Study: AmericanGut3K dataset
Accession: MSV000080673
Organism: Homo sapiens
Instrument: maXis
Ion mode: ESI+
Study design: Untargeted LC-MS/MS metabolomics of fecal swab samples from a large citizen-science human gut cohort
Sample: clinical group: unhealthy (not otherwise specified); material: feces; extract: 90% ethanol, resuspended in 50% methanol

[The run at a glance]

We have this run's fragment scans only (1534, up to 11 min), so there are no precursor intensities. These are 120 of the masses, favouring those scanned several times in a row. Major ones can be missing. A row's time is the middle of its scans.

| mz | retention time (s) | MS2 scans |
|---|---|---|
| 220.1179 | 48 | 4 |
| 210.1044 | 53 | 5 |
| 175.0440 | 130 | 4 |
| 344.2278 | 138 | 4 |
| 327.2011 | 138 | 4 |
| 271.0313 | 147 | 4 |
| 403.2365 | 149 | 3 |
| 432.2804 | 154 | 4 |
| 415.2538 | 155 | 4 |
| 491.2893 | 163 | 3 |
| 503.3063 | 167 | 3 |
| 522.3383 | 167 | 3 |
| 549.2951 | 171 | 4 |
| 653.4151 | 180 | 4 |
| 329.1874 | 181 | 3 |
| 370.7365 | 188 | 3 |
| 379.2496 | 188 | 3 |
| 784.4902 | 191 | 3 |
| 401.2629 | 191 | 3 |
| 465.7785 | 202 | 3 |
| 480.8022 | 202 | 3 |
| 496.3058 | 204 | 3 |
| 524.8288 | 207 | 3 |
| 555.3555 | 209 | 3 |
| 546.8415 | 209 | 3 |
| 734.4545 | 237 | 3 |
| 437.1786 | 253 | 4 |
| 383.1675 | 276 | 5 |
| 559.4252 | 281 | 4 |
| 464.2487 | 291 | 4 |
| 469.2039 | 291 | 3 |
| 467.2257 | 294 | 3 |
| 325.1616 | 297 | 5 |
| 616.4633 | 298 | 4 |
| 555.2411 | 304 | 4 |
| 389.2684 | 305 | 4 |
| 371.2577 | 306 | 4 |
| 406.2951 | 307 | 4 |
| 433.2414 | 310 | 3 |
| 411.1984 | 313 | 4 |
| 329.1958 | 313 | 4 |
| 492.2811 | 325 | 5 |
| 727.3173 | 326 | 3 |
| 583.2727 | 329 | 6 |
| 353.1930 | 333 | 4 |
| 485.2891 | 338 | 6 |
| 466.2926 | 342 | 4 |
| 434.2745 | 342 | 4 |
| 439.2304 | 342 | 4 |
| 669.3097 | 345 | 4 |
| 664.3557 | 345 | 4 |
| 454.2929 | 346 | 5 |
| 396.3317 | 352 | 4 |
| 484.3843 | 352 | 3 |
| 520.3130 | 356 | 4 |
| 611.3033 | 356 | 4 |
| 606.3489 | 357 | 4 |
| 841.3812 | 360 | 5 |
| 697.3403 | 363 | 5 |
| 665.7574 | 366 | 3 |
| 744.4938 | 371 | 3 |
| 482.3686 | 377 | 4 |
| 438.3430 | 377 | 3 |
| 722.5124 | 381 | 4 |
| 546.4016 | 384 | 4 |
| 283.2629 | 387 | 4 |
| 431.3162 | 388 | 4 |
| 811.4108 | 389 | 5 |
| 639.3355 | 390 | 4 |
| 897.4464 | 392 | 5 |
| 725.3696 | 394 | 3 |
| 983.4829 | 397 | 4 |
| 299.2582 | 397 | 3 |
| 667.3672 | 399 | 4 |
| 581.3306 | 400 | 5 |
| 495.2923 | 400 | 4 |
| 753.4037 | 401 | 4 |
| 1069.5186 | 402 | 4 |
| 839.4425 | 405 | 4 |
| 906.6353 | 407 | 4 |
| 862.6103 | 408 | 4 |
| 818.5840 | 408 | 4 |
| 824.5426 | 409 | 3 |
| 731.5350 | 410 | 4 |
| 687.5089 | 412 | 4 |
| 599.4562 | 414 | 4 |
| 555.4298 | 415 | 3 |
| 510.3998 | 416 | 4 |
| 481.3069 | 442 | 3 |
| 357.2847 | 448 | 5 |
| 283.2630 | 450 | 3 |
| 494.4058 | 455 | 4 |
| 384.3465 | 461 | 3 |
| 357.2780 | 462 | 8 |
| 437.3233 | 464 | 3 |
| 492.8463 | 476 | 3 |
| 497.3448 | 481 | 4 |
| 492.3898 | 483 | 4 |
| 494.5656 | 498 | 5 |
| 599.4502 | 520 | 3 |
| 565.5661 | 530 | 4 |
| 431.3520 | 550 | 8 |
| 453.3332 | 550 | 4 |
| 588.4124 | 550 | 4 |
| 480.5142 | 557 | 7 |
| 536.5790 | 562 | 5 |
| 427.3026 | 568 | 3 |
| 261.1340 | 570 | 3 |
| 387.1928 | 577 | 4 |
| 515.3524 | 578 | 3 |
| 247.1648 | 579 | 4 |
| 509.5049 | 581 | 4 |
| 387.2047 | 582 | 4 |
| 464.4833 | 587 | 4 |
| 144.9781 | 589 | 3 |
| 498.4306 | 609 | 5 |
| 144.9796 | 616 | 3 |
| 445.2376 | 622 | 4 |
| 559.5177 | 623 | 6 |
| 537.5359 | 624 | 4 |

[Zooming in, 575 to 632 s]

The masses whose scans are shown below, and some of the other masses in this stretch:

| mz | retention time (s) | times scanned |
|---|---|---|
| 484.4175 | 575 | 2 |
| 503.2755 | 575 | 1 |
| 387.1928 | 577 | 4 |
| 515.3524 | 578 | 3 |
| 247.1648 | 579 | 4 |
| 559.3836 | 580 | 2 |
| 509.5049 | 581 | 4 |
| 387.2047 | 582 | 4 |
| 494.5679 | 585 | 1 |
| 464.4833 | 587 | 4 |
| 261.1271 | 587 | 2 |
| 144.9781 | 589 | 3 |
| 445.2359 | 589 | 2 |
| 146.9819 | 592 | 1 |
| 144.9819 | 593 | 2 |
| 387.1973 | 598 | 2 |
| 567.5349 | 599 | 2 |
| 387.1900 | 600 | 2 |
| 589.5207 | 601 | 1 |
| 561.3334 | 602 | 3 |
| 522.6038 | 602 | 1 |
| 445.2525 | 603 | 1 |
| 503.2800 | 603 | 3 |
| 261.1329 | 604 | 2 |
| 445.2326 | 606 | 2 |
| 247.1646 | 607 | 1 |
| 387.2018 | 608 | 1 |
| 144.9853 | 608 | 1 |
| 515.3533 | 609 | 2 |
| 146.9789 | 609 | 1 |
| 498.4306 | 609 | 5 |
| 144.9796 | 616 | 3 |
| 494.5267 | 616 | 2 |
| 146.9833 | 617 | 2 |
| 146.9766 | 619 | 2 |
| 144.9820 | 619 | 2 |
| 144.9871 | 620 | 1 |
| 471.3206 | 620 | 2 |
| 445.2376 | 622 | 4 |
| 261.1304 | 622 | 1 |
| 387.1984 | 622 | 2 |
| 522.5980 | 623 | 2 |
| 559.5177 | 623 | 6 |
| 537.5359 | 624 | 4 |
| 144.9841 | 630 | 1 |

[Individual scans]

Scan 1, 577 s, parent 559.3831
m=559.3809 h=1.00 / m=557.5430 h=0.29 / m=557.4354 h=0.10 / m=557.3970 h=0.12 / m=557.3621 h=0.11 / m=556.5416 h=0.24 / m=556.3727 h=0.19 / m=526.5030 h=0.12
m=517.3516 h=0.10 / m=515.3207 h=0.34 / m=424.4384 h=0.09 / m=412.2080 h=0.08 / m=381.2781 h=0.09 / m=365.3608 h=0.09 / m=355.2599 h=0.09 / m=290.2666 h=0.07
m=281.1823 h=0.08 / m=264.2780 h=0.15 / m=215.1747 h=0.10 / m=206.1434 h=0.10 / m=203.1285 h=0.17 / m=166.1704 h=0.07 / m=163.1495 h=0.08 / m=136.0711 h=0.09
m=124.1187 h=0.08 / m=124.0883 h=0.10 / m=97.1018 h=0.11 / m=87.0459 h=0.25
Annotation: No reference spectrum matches. No formula scored well. By mass alone: 97.1018 C7H13+.

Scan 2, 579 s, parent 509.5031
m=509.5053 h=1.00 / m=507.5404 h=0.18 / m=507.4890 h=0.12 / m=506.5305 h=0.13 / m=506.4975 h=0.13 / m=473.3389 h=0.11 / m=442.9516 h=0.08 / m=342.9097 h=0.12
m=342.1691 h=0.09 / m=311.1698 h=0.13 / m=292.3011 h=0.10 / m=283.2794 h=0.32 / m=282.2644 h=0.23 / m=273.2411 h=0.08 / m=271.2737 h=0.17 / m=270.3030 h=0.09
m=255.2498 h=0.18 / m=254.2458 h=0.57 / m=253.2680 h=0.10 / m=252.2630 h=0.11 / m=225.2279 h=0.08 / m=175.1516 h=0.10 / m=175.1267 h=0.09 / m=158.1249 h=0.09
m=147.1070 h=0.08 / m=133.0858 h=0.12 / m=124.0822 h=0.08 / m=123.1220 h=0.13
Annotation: Ion formula probably C32H65N2O2+. This scan alone may not settle the call.

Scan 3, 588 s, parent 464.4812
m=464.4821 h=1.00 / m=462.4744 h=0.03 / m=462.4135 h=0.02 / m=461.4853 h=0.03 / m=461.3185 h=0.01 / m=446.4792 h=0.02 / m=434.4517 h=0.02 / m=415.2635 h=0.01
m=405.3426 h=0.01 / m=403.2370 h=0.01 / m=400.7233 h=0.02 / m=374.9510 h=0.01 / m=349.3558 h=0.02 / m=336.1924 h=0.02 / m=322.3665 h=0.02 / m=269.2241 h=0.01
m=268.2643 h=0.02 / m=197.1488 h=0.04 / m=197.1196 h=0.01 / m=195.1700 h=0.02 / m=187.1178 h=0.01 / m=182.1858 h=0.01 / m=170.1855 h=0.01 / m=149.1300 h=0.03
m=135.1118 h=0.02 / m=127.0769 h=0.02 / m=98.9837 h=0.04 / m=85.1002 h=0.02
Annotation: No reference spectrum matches. No formula scored well. By mass alone: 135.1118 C5H15N2O2+, 85.1002 C6H13+.

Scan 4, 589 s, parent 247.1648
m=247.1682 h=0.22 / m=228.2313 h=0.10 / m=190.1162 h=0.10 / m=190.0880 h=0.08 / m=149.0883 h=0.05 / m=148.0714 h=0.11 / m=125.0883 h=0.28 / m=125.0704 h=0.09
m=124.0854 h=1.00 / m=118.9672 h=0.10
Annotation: Ion formula probably C12H19N6+. This scan alone may not settle the call. Much of the strong signal is not assigned to this ion.

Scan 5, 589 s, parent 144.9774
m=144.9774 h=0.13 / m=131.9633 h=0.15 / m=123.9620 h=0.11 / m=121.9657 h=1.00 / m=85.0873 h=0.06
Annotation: Reads as inorganic or metal-containing ion. This scan alone may not settle the call. Estimated probability 0.70.

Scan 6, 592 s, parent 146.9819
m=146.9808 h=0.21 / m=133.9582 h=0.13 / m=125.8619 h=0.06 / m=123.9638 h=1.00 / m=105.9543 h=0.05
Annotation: Reads as inorganic or metal-containing ion. This scan alone may not settle the call. Estimated probability 0.57.

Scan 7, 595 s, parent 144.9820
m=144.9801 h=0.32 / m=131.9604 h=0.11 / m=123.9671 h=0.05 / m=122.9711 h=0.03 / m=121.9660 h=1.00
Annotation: Reads as inorganic or metal-containing ion. Estimated probability 0.80.

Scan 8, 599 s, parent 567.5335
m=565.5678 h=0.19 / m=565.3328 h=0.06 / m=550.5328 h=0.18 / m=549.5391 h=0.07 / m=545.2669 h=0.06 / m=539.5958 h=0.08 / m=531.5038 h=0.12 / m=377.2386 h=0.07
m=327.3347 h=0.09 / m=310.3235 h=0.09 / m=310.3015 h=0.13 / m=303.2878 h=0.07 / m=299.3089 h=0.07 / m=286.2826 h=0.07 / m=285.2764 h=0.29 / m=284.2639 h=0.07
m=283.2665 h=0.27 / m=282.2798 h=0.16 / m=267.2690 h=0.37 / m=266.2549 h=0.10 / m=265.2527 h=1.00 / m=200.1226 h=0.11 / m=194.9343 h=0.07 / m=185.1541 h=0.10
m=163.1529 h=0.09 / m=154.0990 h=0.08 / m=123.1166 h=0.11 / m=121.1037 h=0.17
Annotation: Ion formula probably C36H71O4+. Estimated probability 0.84. Likely class: Fatty Acyls.
Peak formulas, by exact mass: 303.2878 = C18H39O3+; 285.2764 = C18H37O2+; 267.2690 = C18H35O+; 265.2527 = C18H33O+; 185.1541 = C11H21O2+; 123.1166 = C9H15+

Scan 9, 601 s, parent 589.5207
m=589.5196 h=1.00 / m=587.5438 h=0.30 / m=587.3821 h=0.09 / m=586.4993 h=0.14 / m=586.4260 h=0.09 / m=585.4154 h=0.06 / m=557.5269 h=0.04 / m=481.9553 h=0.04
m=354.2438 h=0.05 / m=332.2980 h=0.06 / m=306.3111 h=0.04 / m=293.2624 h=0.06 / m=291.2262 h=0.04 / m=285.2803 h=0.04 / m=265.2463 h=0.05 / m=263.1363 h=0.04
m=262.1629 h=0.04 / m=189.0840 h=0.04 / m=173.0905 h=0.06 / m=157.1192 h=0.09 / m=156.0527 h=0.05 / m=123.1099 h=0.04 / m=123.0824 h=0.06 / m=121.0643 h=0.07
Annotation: Ion formula probably C36H70NaO4+. This ion alone may not settle the call.

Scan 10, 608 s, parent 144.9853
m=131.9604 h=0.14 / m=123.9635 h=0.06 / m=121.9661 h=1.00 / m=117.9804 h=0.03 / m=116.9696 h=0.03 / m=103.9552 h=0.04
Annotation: Reads as inorganic or metal-containing ion. This scan alone may not settle the call. Estimated probability 0.58.

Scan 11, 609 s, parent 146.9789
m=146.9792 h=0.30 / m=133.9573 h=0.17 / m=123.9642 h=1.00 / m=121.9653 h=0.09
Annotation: Reads as inorganic or metal-containing ion. Estimated probability 0.80.

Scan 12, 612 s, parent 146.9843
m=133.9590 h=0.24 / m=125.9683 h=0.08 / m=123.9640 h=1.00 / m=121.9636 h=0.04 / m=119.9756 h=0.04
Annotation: Reads as inorganic or metal-containing ion. Estimated probability 0.80.

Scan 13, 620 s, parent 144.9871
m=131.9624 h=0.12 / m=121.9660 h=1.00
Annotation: Reads as inorganic or metal-containing ion. Estimated probability 0.80.

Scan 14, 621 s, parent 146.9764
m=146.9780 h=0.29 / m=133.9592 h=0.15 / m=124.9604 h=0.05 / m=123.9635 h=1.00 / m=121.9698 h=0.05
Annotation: Reads as inorganic or metal-containing ion. Estimated probability 0.80.

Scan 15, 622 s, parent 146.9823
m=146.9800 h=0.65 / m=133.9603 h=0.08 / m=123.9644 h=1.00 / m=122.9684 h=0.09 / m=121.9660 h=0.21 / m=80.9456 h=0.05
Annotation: Reads as inorganic or metal-containing ion. Estimated probability 0.80.

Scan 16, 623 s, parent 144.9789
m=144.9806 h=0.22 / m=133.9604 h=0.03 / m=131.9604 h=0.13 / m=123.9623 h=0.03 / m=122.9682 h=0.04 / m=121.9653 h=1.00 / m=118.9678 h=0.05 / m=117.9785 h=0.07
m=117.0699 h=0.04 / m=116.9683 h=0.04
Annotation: Reads as inorganic or metal-containing ion. Estimated probability 0.80.

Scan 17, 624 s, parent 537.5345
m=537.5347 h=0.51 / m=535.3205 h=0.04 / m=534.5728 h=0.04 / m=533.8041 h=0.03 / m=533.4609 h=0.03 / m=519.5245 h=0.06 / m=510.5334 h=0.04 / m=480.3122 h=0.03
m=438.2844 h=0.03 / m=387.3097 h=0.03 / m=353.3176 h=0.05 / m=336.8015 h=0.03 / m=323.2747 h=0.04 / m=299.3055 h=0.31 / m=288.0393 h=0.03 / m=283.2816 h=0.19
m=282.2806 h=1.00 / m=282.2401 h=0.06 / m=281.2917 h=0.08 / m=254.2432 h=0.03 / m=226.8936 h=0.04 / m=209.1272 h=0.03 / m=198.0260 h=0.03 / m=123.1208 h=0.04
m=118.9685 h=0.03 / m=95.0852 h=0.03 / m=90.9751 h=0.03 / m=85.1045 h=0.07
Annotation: The ion is C34H69N2O2+. This scan alone may not settle the call.

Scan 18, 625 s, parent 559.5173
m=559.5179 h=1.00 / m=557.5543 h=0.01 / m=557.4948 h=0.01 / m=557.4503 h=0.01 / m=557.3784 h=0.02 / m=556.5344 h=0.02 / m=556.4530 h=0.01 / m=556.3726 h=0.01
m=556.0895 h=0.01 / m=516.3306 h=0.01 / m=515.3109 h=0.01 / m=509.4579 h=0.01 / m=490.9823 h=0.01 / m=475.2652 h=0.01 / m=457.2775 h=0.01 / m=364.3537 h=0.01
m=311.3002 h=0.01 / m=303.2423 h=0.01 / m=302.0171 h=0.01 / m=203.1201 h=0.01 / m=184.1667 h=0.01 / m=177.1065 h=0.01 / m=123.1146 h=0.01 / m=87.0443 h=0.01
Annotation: Ion formula probably C34H68N2NaO2+. This ion alone may not settle the call.

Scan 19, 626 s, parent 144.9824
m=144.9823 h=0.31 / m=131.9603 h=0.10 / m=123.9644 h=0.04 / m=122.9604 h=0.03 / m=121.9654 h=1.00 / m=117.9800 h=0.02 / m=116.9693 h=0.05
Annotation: Reads as inorganic or metal-containing ion. Estimated probability 0.80.

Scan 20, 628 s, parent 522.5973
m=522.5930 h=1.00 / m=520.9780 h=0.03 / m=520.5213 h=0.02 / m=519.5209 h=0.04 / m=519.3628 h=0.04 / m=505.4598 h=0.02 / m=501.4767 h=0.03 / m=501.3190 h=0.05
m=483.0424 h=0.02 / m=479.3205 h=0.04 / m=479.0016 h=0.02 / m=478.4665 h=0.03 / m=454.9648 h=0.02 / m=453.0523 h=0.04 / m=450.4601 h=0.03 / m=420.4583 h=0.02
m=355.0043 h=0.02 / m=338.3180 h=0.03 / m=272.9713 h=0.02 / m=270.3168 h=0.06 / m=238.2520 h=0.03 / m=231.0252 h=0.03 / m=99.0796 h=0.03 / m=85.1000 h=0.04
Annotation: Ion formula probably C36H76N+.

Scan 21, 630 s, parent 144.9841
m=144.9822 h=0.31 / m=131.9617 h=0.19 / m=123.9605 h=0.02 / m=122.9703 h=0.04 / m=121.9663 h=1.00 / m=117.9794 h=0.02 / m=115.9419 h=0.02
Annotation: Reads as inorganic or metal-containing ion. Estimated probability 0.80.

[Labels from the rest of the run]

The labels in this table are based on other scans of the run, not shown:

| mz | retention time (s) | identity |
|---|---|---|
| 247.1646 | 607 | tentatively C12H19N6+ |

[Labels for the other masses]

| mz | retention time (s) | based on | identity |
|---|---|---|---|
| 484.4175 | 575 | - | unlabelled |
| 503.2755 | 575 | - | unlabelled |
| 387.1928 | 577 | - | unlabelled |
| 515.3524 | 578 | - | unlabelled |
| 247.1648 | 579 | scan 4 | tentatively C12H19N6+ (the spectrum may be mixed) |
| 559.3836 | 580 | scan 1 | unlabelled |
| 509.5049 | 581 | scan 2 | tentatively C32H65N2O2+ |
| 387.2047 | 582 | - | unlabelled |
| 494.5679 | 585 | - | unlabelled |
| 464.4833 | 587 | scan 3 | unlabelled |
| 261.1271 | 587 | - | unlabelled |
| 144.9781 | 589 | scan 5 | probably an inorganic or metal-containing ion |
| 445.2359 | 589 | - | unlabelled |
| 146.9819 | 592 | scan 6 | probably an inorganic or metal-containing ion |
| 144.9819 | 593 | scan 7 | probably an inorganic or metal-containing ion |
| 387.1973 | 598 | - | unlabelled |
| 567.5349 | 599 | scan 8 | tentatively C36H71O4+ |
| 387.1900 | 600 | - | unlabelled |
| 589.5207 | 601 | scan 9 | tentatively C36H70NaO4+ |
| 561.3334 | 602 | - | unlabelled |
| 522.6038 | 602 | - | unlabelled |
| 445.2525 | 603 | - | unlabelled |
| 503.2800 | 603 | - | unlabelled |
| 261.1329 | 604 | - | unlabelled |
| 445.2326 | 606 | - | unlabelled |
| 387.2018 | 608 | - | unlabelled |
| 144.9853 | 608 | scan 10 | probably an inorganic or metal-containing ion |
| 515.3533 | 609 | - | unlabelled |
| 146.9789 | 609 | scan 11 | probably an inorganic or metal-containing ion |
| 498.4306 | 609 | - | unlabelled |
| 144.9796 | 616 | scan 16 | probably an inorganic or metal-containing ion |
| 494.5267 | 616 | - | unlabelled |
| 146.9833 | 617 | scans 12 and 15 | probably an inorganic or metal-containing ion |
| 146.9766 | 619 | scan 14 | probably an inorganic or metal-containing ion |
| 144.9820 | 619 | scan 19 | probably an inorganic or metal-containing ion |
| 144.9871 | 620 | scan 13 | probably an inorganic or metal-containing ion |
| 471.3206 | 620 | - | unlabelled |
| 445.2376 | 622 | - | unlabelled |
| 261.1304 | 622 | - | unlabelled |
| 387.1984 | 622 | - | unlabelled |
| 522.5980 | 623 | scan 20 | tentatively C36H76N+ |
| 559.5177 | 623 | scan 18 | tentatively C34H68N2NaO2+ |
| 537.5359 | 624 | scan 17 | probably C34H69N2O2+ |
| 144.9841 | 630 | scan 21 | probably an inorganic or metal-containing ion |